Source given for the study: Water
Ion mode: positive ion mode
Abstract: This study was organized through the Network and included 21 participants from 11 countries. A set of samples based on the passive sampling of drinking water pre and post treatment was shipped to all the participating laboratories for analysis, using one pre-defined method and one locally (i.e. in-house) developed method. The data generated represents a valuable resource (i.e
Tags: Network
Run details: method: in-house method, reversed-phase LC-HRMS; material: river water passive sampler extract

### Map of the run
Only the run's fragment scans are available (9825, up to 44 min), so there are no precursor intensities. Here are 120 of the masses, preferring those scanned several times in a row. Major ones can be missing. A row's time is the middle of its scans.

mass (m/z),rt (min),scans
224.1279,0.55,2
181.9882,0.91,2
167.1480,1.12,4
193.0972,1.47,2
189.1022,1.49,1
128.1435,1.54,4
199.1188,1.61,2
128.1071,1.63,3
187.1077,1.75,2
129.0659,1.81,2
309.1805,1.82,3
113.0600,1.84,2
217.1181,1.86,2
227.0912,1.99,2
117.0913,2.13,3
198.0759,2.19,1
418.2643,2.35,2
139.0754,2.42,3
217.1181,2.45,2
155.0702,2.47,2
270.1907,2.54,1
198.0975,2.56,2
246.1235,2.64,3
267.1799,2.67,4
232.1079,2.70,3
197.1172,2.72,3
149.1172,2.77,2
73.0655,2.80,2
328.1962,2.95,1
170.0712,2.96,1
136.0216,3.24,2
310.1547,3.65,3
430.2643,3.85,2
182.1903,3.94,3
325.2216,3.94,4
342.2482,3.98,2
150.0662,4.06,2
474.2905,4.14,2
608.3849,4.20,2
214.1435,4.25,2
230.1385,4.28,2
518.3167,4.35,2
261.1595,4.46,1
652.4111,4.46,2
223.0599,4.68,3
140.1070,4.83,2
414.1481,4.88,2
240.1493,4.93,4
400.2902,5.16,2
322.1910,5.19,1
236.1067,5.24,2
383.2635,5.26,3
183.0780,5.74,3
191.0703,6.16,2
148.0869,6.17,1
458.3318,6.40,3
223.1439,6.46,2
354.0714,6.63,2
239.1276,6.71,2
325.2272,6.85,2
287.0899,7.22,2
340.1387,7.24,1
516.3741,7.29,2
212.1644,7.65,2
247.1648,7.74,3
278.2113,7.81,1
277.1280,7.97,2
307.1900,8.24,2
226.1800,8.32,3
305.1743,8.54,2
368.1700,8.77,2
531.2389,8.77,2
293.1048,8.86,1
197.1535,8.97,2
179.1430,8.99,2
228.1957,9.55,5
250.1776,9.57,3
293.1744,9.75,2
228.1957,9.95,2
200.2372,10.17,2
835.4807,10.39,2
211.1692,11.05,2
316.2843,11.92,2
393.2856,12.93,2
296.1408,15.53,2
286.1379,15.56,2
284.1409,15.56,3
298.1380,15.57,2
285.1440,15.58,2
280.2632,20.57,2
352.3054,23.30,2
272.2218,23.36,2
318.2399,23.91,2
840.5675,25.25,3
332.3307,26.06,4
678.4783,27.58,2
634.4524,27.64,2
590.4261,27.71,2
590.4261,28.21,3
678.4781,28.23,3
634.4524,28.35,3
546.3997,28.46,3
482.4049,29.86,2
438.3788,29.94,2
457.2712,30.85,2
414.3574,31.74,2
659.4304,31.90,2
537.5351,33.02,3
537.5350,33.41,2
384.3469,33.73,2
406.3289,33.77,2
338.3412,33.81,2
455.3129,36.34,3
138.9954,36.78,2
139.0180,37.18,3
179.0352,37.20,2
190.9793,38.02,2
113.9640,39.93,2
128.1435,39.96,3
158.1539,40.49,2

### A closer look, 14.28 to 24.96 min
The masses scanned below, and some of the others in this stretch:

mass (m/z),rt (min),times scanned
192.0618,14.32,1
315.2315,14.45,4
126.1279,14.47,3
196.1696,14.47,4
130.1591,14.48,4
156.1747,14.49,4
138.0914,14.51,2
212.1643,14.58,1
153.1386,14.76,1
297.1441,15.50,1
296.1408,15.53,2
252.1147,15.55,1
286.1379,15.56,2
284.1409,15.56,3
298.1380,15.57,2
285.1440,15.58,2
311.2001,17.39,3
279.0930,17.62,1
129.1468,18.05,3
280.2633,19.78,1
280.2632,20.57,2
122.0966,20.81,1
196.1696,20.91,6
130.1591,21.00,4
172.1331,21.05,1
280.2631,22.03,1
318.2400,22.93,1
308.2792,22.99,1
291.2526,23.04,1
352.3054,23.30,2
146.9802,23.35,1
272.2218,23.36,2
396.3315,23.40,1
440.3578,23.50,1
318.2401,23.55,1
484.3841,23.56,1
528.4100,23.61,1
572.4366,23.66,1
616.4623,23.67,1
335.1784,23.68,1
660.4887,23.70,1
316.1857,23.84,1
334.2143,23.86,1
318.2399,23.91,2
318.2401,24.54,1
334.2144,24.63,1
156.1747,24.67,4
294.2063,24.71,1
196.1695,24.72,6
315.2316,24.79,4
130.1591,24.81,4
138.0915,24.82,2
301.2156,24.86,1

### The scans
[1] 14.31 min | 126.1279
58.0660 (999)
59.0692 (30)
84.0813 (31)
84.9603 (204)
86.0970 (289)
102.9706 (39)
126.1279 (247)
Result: Ion formula C8H16N+; adduct and structure open. May be an in-source fragment.
Assigned peaks:
- m/z 58.0660 C3H8N+ loss of C5H8
- m/z 86.0970 C5H12N+ loss of C3H4
- m/z 126.1279 precursor

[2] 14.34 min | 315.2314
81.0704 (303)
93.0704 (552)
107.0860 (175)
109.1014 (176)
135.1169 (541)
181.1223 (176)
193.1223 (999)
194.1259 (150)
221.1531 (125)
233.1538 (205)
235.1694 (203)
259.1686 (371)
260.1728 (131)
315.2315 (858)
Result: Likely formula C21H30O2 ([M+H]+, ion C21H31O2+).
Structure candidates for C21H30O2 [M+H]+, most likely first:
- delta9-Tetrahydrocannabinol, CCCCCc1cc(O)c2c(c1)OC(C)(C)C1CCC(C)=CC21 (21%)
- Cannabidiol, C=C(C)C1CCC(C)=CC1c1c(O)cc(CCCCC)cc1O (19%)
- Isotetrahydrocannabinol, C=C(C)C1CCC2(C)CC1c1c(O)cc(CCCCC)cc1O2 (4%)
- C=C(C)C1CCC=C(C)C1c1c(O)cc(CCCCC)cc1O (4%)
- CC=CC1CCC(C)=CC1c1c(O)cc(CCCCC)cc1O (4%)
- other (48%)
Assigned peaks:
- m/z 81.0704 C6H9+
- m/z 93.0704 C7H9+
- m/z 107.0860 C8H11+
- m/z 109.1014 C8H13+
- m/z 135.1169 C10H15+
- m/z 181.1223 C11H17O2+
- m/z 193.1223 C12H17O2+
- m/z 221.1531 C14H21O2+ loss of C7H10
- m/z 233.1538 C15H21O2+ loss of C6H10
- m/z 235.1694 C15H23O2+ loss of C6H8
- m/z 259.1686 C17H23O2+ loss of C4H8
- m/z 315.2315 precursor

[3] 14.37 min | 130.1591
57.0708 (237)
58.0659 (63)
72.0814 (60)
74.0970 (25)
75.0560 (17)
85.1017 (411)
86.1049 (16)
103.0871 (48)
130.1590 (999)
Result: Ion formula C8H20N+; adduct and structure open.
Assigned peaks:
- m/z 57.0708 C4H9+ loss of C4H11N
- m/z 58.0659 C3H8N+ loss of C5H12
- m/z 72.0814 C4H10N+ loss of C4H10
- m/z 74.0970 C4H12N+ loss of C4H8
- m/z 85.1017 C6H13+ loss of C2H7N
- m/z 130.1590 precursor

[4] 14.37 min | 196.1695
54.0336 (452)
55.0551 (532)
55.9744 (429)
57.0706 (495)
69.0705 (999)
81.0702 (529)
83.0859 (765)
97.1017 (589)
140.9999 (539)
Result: Ion formula C12H22NO+; adduct and structure open.
Assigned peaks:
- m/z 54.0336 C3H4N+
- m/z 55.0551 C4H7+
- m/z 57.0706 C4H9+
- m/z 69.0705 C5H9+
- m/z 81.0702 C6H9+
- m/z 83.0859 C6H11+
- m/z 97.1017 C7H13+ loss of C5H9NO

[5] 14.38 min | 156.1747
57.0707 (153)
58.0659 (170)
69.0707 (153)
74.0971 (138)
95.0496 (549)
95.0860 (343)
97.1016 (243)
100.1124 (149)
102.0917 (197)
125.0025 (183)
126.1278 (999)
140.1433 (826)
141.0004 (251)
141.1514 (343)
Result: Ion formula C10H22N+; adduct and structure open.
Assigned peaks:
- m/z 57.0707 C4H9+ loss of C6H13N
- m/z 58.0659 C3H8N+ loss of C7H14
- m/z 69.0707 C5H9+ loss of C5H13N
- m/z 74.0971 C4H12N+ loss of C6H10
- m/z 97.1016 C7H13+ loss of C3H9N
- m/z 100.1124 C6H14N+ loss of C4H8
- m/z 126.1278 C8H16N+ loss of C2H6
- m/z 140.1433 C9H18N+ loss of CH4

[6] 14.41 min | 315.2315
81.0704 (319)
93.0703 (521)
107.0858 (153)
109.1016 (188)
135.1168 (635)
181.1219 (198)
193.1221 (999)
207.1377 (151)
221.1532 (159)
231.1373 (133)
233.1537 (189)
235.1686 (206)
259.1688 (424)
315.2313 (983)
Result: Likely formula C21H30O2 ([M+H]+, ion C21H31O2+).
Structure candidates for C21H30O2 [M+H]+, most likely first:
- delta9-Tetrahydrocannabinol, CCCCCc1cc(O)c2c(c1)OC(C)(C)C1CCC(C)=CC21 (21%)
- Cannabidiol, C=C(C)C1CCC(C)=CC1c1c(O)cc(CCCCC)cc1O (19%)
- Isotetrahydrocannabinol, C=C(C)C1CCC2(C)CC1c1c(O)cc(CCCCC)cc1O2 (4%)
- C=C(C)C1CCC=C(C)C1c1c(O)cc(CCCCC)cc1O (4%)
- CC=CC1CCC(C)=CC1c1c(O)cc(CCCCC)cc1O (4%)
- other (48%)
Assigned peaks:
- m/z 81.0704 C6H9+
- m/z 93.0703 C7H9+
- m/z 107.0858 C8H11+
- m/z 109.1016 C8H13+
- m/z 135.1168 C10H15+
- m/z 181.1219 C11H17O2+
- m/z 193.1221 C12H17O2+
- m/z 207.1377 C13H19O2+
- m/z 221.1532 C14H21O2+ loss of C7H10
- m/z 231.1373 C15H19O2+ loss of C6H12
- m/z 233.1537 C15H21O2+ loss of C6H10
- m/z 235.1686 C15H23O2+ loss of C6H8
- m/z 259.1688 C17H23O2+ loss of C4H8
- m/z 315.2313 precursor

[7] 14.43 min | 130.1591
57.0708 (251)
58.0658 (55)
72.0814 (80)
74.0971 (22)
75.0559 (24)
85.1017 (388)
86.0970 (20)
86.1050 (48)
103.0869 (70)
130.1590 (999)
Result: Ion formula C8H20N+; adduct and structure open.
Assigned peaks:
- m/z 57.0708 C4H9+ loss of C4H11N
- m/z 58.0658 C3H8N+ loss of C5H12
- m/z 72.0814 C4H10N+ loss of C4H10
- m/z 74.0971 C4H12N+ loss of C4H8
- m/z 85.1017 C6H13+ loss of C2H7N
- m/z 86.0970 C5H12N+ loss of C3H8
- m/z 130.1590 precursor

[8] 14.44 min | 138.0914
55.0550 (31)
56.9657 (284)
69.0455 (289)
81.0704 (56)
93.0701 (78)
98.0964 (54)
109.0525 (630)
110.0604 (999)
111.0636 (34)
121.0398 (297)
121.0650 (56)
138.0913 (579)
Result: Likely formula C8H11NO ([M+H]+, ion C8H12NO+).
Structure candidates for C8H11NO [M+H]+, most likely first:
- 4-(ethylamino)phenol, CCNc1ccc(O)cc1 (15%)
- other (85%)
Assigned peaks:
- m/z 81.0704 C6H9+ loss of C2H3NO
- m/z 93.0701 C7H9+ loss of CH3NO
- m/z 109.0525 C6H7NO+•
- m/z 110.0604 C6H8NO+ loss of C2H4
- m/z 121.0650 C8H9O+ loss of NH3
- m/z 138.0913 precursor

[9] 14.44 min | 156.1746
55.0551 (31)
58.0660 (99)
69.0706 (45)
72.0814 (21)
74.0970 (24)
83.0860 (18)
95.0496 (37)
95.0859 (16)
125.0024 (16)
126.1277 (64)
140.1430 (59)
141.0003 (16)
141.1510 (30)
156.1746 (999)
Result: Ion formula C10H22N+; adduct and structure open.
Structure candidates for C10H22N [M]+, most likely first:
- 1,1,4,4-tetramethylazepan-1-ium, CC1(C)CCC[N+](C)(C)CC1 (10%)
- 1,1,2,2,3,3-hexamethylpyrrolidin-1-ium, CC1(C)CC[N+](C)(C)C1(C)C (4%)
- other (86%)
Assigned peaks:
- m/z 55.0551 C4H7+
- m/z 58.0660 C3H8N+ loss of C7H14
- m/z 69.0706 C5H9+ loss of C5H13N
- m/z 72.0814 C4H10N+ loss of C6H12
- m/z 74.0970 C4H12N+ loss of C6H10
- m/z 83.0860 C6H11+ loss of C4H11N
- m/z 126.1277 C8H16N+ loss of C2H6
- m/z 140.1430 C9H18N+ loss of CH4
- m/z 156.1746 precursor

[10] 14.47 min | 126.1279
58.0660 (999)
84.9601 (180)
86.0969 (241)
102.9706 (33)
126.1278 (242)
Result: Ion formula C8H16N+; adduct and structure open. May be an in-source fragment.
Assigned peaks:
- m/z 58.0660 C3H8N+ loss of C5H8
- m/z 86.0969 C5H12N+ loss of C3H4
- m/z 126.1278 precursor

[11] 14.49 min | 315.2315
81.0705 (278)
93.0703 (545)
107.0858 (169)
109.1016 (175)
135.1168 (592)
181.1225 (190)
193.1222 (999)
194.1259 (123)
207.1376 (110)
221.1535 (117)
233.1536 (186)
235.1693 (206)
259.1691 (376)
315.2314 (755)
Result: Likely formula C21H30O2 ([M+H]+, ion C21H31O2+).
Structure candidates for C21H30O2 [M+H]+, most likely first:
- delta9-Tetrahydrocannabinol, CCCCCc1cc(O)c2c(c1)OC(C)(C)C1CCC(C)=CC21 (21%)
- Cannabidiol, C=C(C)C1CCC(C)=CC1c1c(O)cc(CCCCC)cc1O (19%)
- Isotetrahydrocannabinol, C=C(C)C1CCC2(C)CC1c1c(O)cc(CCCCC)cc1O2 (4%)
- C=C(C)C1CCC=C(C)C1c1c(O)cc(CCCCC)cc1O (4%)
- CC=CC1CCC(C)=CC1c1c(O)cc(CCCCC)cc1O (4%)
- other (48%)
Assigned peaks:
- m/z 81.0705 C6H9+
- m/z 93.0703 C7H9+
- m/z 107.0858 C8H11+
- m/z 109.1016 C8H13+
- m/z 135.1168 C10H15+
- m/z 181.1225 C11H17O2+
- m/z 193.1222 C12H17O2+
- m/z 207.1376 C13H19O2+
- m/z 221.1535 C14H21O2+ loss of C7H10
- m/z 233.1536 C15H21O2+ loss of C6H10
- m/z 235.1693 C15H23O2+ loss of C6H8
- m/z 259.1691 C17H23O2+ loss of C4H8
- m/z 315.2314 precursor

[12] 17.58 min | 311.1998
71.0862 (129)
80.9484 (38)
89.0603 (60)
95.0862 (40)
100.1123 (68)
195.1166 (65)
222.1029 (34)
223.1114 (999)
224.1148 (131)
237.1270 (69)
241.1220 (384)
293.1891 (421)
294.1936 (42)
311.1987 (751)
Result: Mass differences fit H2O to 293.1891. Ranked ion formulas (unconfirmed): C21H27O2+ 0.94. If right, neutral C21H26O2, [M+H]+. Assuming C21H27O2+: fragments: 293.1891 C21H25O+, 241.1220 C16H17O2+, 237.1270 C17H17O+, 223.1114 C16H15O+, 195.1166 C15H15+, 71.0862 C5H11+.

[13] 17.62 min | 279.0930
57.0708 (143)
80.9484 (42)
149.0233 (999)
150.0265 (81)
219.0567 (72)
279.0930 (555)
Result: Best ion formula, uncertain: C18H16OP+. The call may need more than this one scan. Much of the strong signal is not assigned to this ion.

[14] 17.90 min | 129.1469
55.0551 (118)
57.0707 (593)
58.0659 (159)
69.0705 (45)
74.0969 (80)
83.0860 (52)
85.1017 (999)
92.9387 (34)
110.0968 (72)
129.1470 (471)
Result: Unassigned.

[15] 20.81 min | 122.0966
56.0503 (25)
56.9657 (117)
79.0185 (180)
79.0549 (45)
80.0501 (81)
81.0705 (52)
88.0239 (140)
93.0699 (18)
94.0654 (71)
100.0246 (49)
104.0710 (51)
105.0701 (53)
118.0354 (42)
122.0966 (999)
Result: Best ion formula, uncertain: C8H12N+. The call may need more than this one scan.

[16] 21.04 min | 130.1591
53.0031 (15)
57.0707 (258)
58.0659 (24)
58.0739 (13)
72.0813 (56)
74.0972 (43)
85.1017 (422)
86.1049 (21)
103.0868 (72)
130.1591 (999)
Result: Ion formula C8H20N+; adduct and structure open.
Assigned peaks:
- m/z 57.0707 C4H9+ loss of C4H11N
- m/z 58.0659 C3H8N+ loss of C5H12
- m/z 72.0813 C4H10N+ loss of C4H10
- m/z 74.0972 C4H12N+ loss of C4H8
- m/z 85.1017 C6H13+ loss of C2H7N
- m/z 130.1591 precursor

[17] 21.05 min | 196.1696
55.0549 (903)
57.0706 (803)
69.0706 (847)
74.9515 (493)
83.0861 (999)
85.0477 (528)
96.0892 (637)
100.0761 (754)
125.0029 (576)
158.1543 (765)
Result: Ion formula C12H22NO+; adduct and structure open.
Assigned peaks:
- m/z 55.0549 C4H7+
- m/z 57.0706 C4H9+
- m/z 69.0706 C5H9+
- m/z 83.0861 C6H11+
- m/z 100.0761 C5H10NO+ loss of C7H12
- m/z 158.1543 C9H20NO+ loss of C3H2

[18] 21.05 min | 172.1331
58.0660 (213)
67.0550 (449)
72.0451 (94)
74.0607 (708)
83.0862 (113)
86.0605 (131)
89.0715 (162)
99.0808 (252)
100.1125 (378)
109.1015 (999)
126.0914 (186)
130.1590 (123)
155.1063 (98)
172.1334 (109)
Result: Ion formula C9H18NO2+; adduct and structure open.
Assigned peaks:
- m/z 67.0550 C5H7+
- m/z 83.0862 C6H11+ loss of C3H7NO2
- m/z 99.0808 C6H11O+ loss of C3H7NO
- m/z 109.1015 C8H13+ loss of CH5NO2
- m/z 155.1063 C9H15O2+ loss of NH3
- m/z 172.1334 precursor

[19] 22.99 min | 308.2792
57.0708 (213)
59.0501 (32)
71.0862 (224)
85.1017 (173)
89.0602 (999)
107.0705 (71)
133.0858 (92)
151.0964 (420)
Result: Likely formula C16H34O4 ([M+NH4]+, ion C16H38NO4+).
Structure candidates for C16H34O4 [M+NH4]+, most likely first:
- 2-[2-(2-decoxyethoxy)ethoxy]ethanol, CCCCCCCCCCOCCOCCOCCO (49%)
- 2-[2-[2-(8-methylnonoxy)ethoxy]ethoxy]ethanol, CC(C)CCCCCCCOCCOCCOCCO (14%)
- 2-[2-[2-(3-methylnonoxy)ethoxy]ethoxy]ethanol, CCCCCCC(C)CCOCCOCCOCCO (6%)
- 2-[2-[2-(7-methylnonoxy)ethoxy]ethoxy]ethanol, CCC(C)CCCCCCOCCOCCOCCO (4%)
- other (27%)
Assigned peaks:
- m/z 57.0708 C4H9+
- m/z 71.0862 C5H11+
- m/z 85.1017 C6H13+
- m/z 107.0705 C4H11O3+
- m/z 151.0964 C6H15O4+

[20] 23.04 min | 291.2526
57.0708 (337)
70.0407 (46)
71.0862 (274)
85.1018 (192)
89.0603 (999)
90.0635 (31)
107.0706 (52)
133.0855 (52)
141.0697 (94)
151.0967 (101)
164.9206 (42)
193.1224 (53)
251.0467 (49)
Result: Appears at about the same time as scan 19, and the two masses fit one molecule, C16H34O4, as [M+NH4]+ there and [M+H]+ here. Tentatively 2-[2-(2-decoxyethoxy)ethoxy]ethanol, CCCCCCCCCCOCCOCCOCCO or a related isomer (C16H34O4, [M+H]+).
Assigned peaks:
- m/z 57.0708 C4H9+
- m/z 71.0862 C5H11+
- m/z 85.1018 C6H13+
- m/z 107.0706 C4H11O3+
- m/z 151.0967 C6H15O4+

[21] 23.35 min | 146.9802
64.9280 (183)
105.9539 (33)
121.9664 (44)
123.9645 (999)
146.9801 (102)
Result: Reads as inorganic or metal-containing ion.

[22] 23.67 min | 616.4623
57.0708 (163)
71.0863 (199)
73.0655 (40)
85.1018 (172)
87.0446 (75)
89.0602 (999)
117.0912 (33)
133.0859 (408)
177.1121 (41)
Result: Likely formula C30H62O11 ([M+NH4]+, ion C30H66NO11+).
Structure candidates for C30H62O11 [M+NH4]+, most likely first:
- CCCCCCCCCCOCCOCCOCCOCCOCCOCCOCCOCCOCCOCCO (46%)
- other (54%)
Assigned peaks:
- m/z 57.0708 C4H9+
- m/z 71.0863 C5H11+
- m/z 73.0655 C4H9O+
- m/z 85.1018 C6H13+
- m/z 87.0446 C4H7O2+
- m/z 89.0602 C4H9O2+
- m/z 133.0859 C6H13O3+
- m/z 177.1121 C8H17O4+

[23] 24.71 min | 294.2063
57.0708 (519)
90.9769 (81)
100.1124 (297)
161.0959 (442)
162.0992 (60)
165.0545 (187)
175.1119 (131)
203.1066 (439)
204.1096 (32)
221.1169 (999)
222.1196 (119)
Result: Ion formula C17H28NO3+; adduct and structure open.
Assigned peaks:
- m/z 57.0708 C4H9+
- m/z 100.1124 C6H14N+
- m/z 161.0959 C11H13O+
- m/z 165.0545 C9H9O3+
- m/z 175.1119 C12H15O+
- m/z 221.1169 C13H17O3+ loss of C4H11N

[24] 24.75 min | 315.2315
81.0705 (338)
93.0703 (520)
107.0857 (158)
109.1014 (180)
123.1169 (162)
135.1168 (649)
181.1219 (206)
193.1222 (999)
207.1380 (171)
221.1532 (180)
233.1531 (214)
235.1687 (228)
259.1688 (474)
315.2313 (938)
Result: Likely formula C21H30O2 ([M+H]+, ion C21H31O2+).
Structure candidates for C21H30O2 [M+H]+, most likely first:
- delta9-Tetrahydrocannabinol, CCCCCc1cc(O)c2c(c1)OC(C)(C)C1CCC(C)=CC21 (21%)
- Cannabidiol, C=C(C)C1CCC(C)=CC1c1c(O)cc(CCCCC)cc1O (19%)
- Isotetrahydrocannabinol, C=C(C)C1CCC2(C)CC1c1c(O)cc(CCCCC)cc1O2 (4%)
- C=C(C)C1CCC=C(C)C1c1c(O)cc(CCCCC)cc1O (4%)
- CC=CC1CCC(C)=CC1c1c(O)cc(CCCCC)cc1O (4%)
- other (48%)
Assigned peaks:
- m/z 81.0705 C6H9+
- m/z 93.0703 C7H9+
- m/z 107.0857 C8H11+
- m/z 109.1014 C8H13+
- m/z 123.1169 C9H15+
- m/z 135.1168 C10H15+
- m/z 181.1219 C11H17O2+
- m/z 193.1222 C12H17O2+
- m/z 207.1380 C13H19O2+
- m/z 221.1532 C14H21O2+ loss of C7H10
- m/z 233.1531 C15H21O2+ loss of C6H10
- m/z 235.1687 C15H23O2+ loss of C6H8
- m/z 259.1688 C17H23O2+ loss of C4H8
- m/z 315.2313 precursor

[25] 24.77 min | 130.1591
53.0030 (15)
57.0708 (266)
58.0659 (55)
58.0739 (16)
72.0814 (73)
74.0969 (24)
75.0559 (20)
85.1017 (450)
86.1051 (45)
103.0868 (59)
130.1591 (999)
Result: Ion formula C8H20N+; adduct and structure open.
Assigned peaks:
- m/z 57.0708 C4H9+ loss of C4H11N
- m/z 58.0659 C3H8N+ loss of C5H12
- m/z 72.0814 C4H10N+ loss of C4H10
- m/z 74.0969 C4H12N+ loss of C4H8
- m/z 85.1017 C6H13+ loss of C2H7N
- m/z 130.1591 precursor

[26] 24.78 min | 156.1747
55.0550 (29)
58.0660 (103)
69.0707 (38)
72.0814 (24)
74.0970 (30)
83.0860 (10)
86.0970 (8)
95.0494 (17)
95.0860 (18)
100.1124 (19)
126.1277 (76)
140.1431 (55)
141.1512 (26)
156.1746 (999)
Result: Ion formula C10H22N+; adduct and structure open.
Structure candidates for C10H22N [M]+, most likely first:
- 1,1,4,4-tetramethylazepan-1-ium, CC1(C)CCC[N+](C)(C)CC1 (10%)
- 1,1,2,2,3,3-hexamethylpyrrolidin-1-ium, CC1(C)CC[N+](C)(C)C1(C)C (4%)
- other (86%)
Assigned peaks:
- m/z 55.0550 C4H7+
- m/z 58.0660 C3H8N+ loss of C7H14
- m/z 69.0707 C5H9+ loss of C5H13N
- m/z 72.0814 C4H10N+ loss of C6H12
- m/z 74.0970 C4H12N+ loss of C6H10
- m/z 83.0860 C6H11+ loss of C4H11N
- m/z 86.0970 C5H12N+ loss of C5H10
- m/z 100.1124 C6H14N+ loss of C4H8
- m/z 126.1277 C8H16N+ loss of C2H6
- m/z 140.1431 C9H18N+ loss of CH4
- m/z 156.1746 precursor

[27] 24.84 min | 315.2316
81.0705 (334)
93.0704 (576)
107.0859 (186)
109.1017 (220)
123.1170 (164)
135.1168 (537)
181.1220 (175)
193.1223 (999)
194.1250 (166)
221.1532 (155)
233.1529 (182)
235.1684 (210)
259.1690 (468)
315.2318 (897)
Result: Likely formula C21H30O2 ([M+H]+, ion C21H31O2+).
Structure candidates for C21H30O2 [M+H]+, most likely first:
- delta9-Tetrahydrocannabinol, CCCCCc1cc(O)c2c(c1)OC(C)(C)C1CCC(C)=CC21 (21%)
- Cannabidiol, C=C(C)C1CCC(C)=CC1c1c(O)cc(CCCCC)cc1O (19%)
- Isotetrahydrocannabinol, C=C(C)C1CCC2(C)CC1c1c(O)cc(CCCCC)cc1O2 (4%)
- C=C(C)C1CCC=C(C)C1c1c(O)cc(CCCCC)cc1O (4%)
- CC=CC1CCC(C)=CC1c1c(O)cc(CCCCC)cc1O (4%)
- other (48%)
Assigned peaks:
- m/z 81.0705 C6H9+
- m/z 93.0704 C7H9+
- m/z 107.0859 C8H11+
- m/z 109.1017 C8H13+
- m/z 123.1170 C9H15+
- m/z 135.1168 C10H15+
- m/z 181.1220 C11H17O2+
- m/z 193.1223 C12H17O2+
- m/z 221.1532 C14H21O2+ loss of C7H10
- m/z 233.1529 C15H21O2+ loss of C6H10
- m/z 235.1684 C15H23O2+ loss of C6H8
- m/z 259.1690 C17H23O2+ loss of C4H8
- m/z 315.2318 precursor

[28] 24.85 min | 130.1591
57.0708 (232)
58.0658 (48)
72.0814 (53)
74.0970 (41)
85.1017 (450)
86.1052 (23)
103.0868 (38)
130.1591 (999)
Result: Ion formula C8H20N+; adduct and structure open.
Assigned peaks:
- m/z 57.0708 C4H9+ loss of C4H11N
- m/z 58.0658 C3H8N+ loss of C5H12
- m/z 72.0814 C4H10N+ loss of C4H10
- m/z 74.0970 C4H12N+ loss of C4H8
- m/z 85.1017 C6H13+ loss of C2H7N
- m/z 130.1591 precursor

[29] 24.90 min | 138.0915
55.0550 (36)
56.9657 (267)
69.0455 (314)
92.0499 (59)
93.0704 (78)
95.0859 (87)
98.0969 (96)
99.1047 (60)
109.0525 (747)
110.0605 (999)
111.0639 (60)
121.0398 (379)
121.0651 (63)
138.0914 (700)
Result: Likely formula C8H11NO ([M+H]+, ion C8H12NO+).
Structure candidates for C8H11NO [M+H]+, most likely first:
- 4-(ethylamino)phenol, CCNc1ccc(O)cc1 (15%)
- other (85%)
Assigned peaks:
- m/z 92.0499 C6H6N+ loss of C2H6O
- m/z 93.0704 C7H9+ loss of CH3NO
- m/z 95.0859 C7H11+ loss of HNCO
- m/z 109.0525 C6H7NO+•
- m/z 110.0605 C6H8NO+ loss of C2H4
- m/z 121.0651 C8H9O+ loss of NH3
- m/z 138.0914 precursor

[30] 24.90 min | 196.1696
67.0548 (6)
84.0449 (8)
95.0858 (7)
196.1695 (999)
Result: Ion formula C12H22NO+; adduct and structure open.
Assigned peaks:
- m/z 67.0548 C5H7+
- m/z 84.0449 C4H6NO+
- m/z 95.0858 C7H11+
- m/z 196.1695 precursor

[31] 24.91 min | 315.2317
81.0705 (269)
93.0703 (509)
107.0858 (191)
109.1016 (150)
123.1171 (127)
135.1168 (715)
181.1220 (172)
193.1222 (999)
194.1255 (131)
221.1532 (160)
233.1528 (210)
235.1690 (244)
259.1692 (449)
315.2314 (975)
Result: Likely formula C21H30O2 ([M+H]+, ion C21H31O2+).
Structure candidates for C21H30O2 [M+H]+, most likely first:
- delta9-Tetrahydrocannabinol, CCCCCc1cc(O)c2c(c1)OC(C)(C)C1CCC(C)=CC21 (21%)
- Cannabidiol, C=C(C)C1CCC(C)=CC1c1c(O)cc(CCCCC)cc1O (19%)
- Isotetrahydrocannabinol, C=C(C)C1CCC2(C)CC1c1c(O)cc(CCCCC)cc1O2 (4%)
- C=C(C)C1CCC=C(C)C1c1c(O)cc(CCCCC)cc1O (4%)
- CC=CC1CCC(C)=CC1c1c(O)cc(CCCCC)cc1O (4%)
- other (48%)
Assigned peaks:
- m/z 81.0705 C6H9+
- m/z 93.0703 C7H9+
- m/z 107.0858 C8H11+
- m/z 109.1016 C8H13+
- m/z 123.1171 C9H15+
- m/z 135.1168 C10H15+
- m/z 181.1220 C11H17O2+
- m/z 193.1222 C12H17O2+
- m/z 221.1532 C14H21O2+ loss of C7H10
- m/z 233.1528 C15H21O2+ loss of C6H10
- m/z 235.1690 C15H23O2+ loss of C6H8
- m/z 259.1692 C17H23O2+ loss of C4H8
- m/z 315.2314 precursor

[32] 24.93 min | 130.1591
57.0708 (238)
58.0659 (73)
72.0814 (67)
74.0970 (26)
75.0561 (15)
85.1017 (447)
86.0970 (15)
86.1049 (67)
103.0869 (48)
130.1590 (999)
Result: Ion formula C8H20N+; adduct and structure open.
Assigned peaks:
- m/z 57.0708 C4H9+ loss of C4H11N
- m/z 58.0659 C3H8N+ loss of C5H12
- m/z 72.0814 C4H10N+ loss of C4H10
- m/z 74.0970 C4H12N+ loss of C4H8
- m/z 85.1017 C6H13+ loss of C2H7N
- m/z 130.1590 precursor

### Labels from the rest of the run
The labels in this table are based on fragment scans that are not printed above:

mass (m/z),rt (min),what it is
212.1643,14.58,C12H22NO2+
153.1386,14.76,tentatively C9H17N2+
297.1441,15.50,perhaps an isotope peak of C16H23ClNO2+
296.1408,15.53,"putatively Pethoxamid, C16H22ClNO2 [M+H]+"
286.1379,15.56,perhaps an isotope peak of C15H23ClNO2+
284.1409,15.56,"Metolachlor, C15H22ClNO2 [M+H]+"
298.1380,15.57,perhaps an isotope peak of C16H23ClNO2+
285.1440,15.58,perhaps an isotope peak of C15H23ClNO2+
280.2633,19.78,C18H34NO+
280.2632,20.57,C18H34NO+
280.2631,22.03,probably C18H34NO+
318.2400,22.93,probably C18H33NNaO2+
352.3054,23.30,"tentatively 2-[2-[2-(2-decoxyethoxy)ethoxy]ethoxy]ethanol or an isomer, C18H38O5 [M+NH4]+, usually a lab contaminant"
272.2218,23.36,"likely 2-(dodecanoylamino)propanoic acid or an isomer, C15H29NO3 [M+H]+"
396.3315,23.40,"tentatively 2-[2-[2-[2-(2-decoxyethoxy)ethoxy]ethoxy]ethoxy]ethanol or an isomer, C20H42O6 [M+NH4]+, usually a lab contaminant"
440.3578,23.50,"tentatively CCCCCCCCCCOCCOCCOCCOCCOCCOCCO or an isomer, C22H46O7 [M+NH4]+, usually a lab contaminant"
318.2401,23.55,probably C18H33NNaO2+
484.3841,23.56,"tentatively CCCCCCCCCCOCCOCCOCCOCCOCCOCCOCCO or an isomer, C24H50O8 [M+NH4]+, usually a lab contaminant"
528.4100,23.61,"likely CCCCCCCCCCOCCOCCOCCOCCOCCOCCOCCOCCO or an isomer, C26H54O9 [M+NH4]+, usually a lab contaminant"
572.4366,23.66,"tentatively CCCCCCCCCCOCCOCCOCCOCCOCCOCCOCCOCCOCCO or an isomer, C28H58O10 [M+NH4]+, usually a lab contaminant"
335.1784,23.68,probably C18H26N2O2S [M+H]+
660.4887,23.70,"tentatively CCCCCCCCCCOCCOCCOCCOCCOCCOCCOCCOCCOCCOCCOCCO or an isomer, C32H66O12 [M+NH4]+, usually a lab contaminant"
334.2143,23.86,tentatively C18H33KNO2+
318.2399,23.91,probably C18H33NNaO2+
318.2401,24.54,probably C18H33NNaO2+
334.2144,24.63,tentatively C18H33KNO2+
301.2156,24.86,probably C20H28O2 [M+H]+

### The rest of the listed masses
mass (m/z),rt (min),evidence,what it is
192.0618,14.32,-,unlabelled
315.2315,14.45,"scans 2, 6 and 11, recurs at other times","probably C21H30O2 [M+H]+ (perhaps background, or a peak's tail)"
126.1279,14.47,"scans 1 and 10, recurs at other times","probably C8H16N+ (perhaps background, or a peak's tail)"
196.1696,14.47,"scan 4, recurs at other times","C12H22NO+ (perhaps background, or a peak's tail)"
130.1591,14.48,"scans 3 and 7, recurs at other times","C8H20N+ (perhaps background, or a peak's tail)"
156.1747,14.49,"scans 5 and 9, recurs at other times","C10H22N+ (perhaps background, or a peak's tail)"
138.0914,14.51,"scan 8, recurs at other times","probably C8H11NO [M+H]+ (perhaps background, or a peak's tail)"
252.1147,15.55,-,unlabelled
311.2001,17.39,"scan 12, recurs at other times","unlabelled (perhaps background, or a peak's tail)"
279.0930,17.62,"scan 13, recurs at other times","tentatively C18H16OP+ (the spectrum may be mixed) (perhaps background, or a peak's tail)"
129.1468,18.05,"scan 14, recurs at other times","unlabelled (perhaps background, or a peak's tail)"
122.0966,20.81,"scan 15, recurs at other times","tentatively C8H12N+ (perhaps background, or a peak's tail)"
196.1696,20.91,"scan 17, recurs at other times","C12H22NO+ (perhaps background, or a peak's tail)"
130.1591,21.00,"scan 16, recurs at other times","C8H20N+ (perhaps background, or a peak's tail)"
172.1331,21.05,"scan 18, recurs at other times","C9H18NO2+ (perhaps background, or a peak's tail)"
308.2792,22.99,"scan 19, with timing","probably [M+NH4]+ of the molecule that gives 291.2526 (tentatively 2-[2-(2-decoxyethoxy)ethoxy]ethanol or an isomer), usually a lab contaminant"
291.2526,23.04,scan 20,"tentatively 2-[2-(2-decoxyethoxy)ethoxy]ethanol or an isomer, C16H34O4 [M+H]+, usually a lab contaminant"
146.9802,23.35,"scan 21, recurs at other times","probably an inorganic or metal-containing ion (perhaps background, or a peak's tail)"
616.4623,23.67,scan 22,"probably C30H62O11 [M+NH4]+, in a PEG-type series, so probably a contaminant"
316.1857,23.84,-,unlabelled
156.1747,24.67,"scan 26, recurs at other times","C10H22N+ (perhaps background, or a peak's tail)"
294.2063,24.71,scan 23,C17H28NO3+
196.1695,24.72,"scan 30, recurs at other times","C12H22NO+ (perhaps background, or a peak's tail)"
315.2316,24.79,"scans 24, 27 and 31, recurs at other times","probably C21H30O2 [M+H]+ (perhaps background, or a peak's tail)"
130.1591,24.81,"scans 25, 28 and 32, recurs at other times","C8H20N+ (perhaps background, or a peak's tail)"
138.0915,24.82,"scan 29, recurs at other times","probably C8H11NO [M+H]+ (perhaps background, or a peak's tail)"

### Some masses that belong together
- At 23.04 min, 2 masses probably come from one molecule, tentatively 2-[2-(2-decoxyethoxy)ethoxy]ethanol or an isomer (C16H34O4), usually a lab contaminant: 291.2526 [M+H]+ and 308.2792 [M+NH4]+.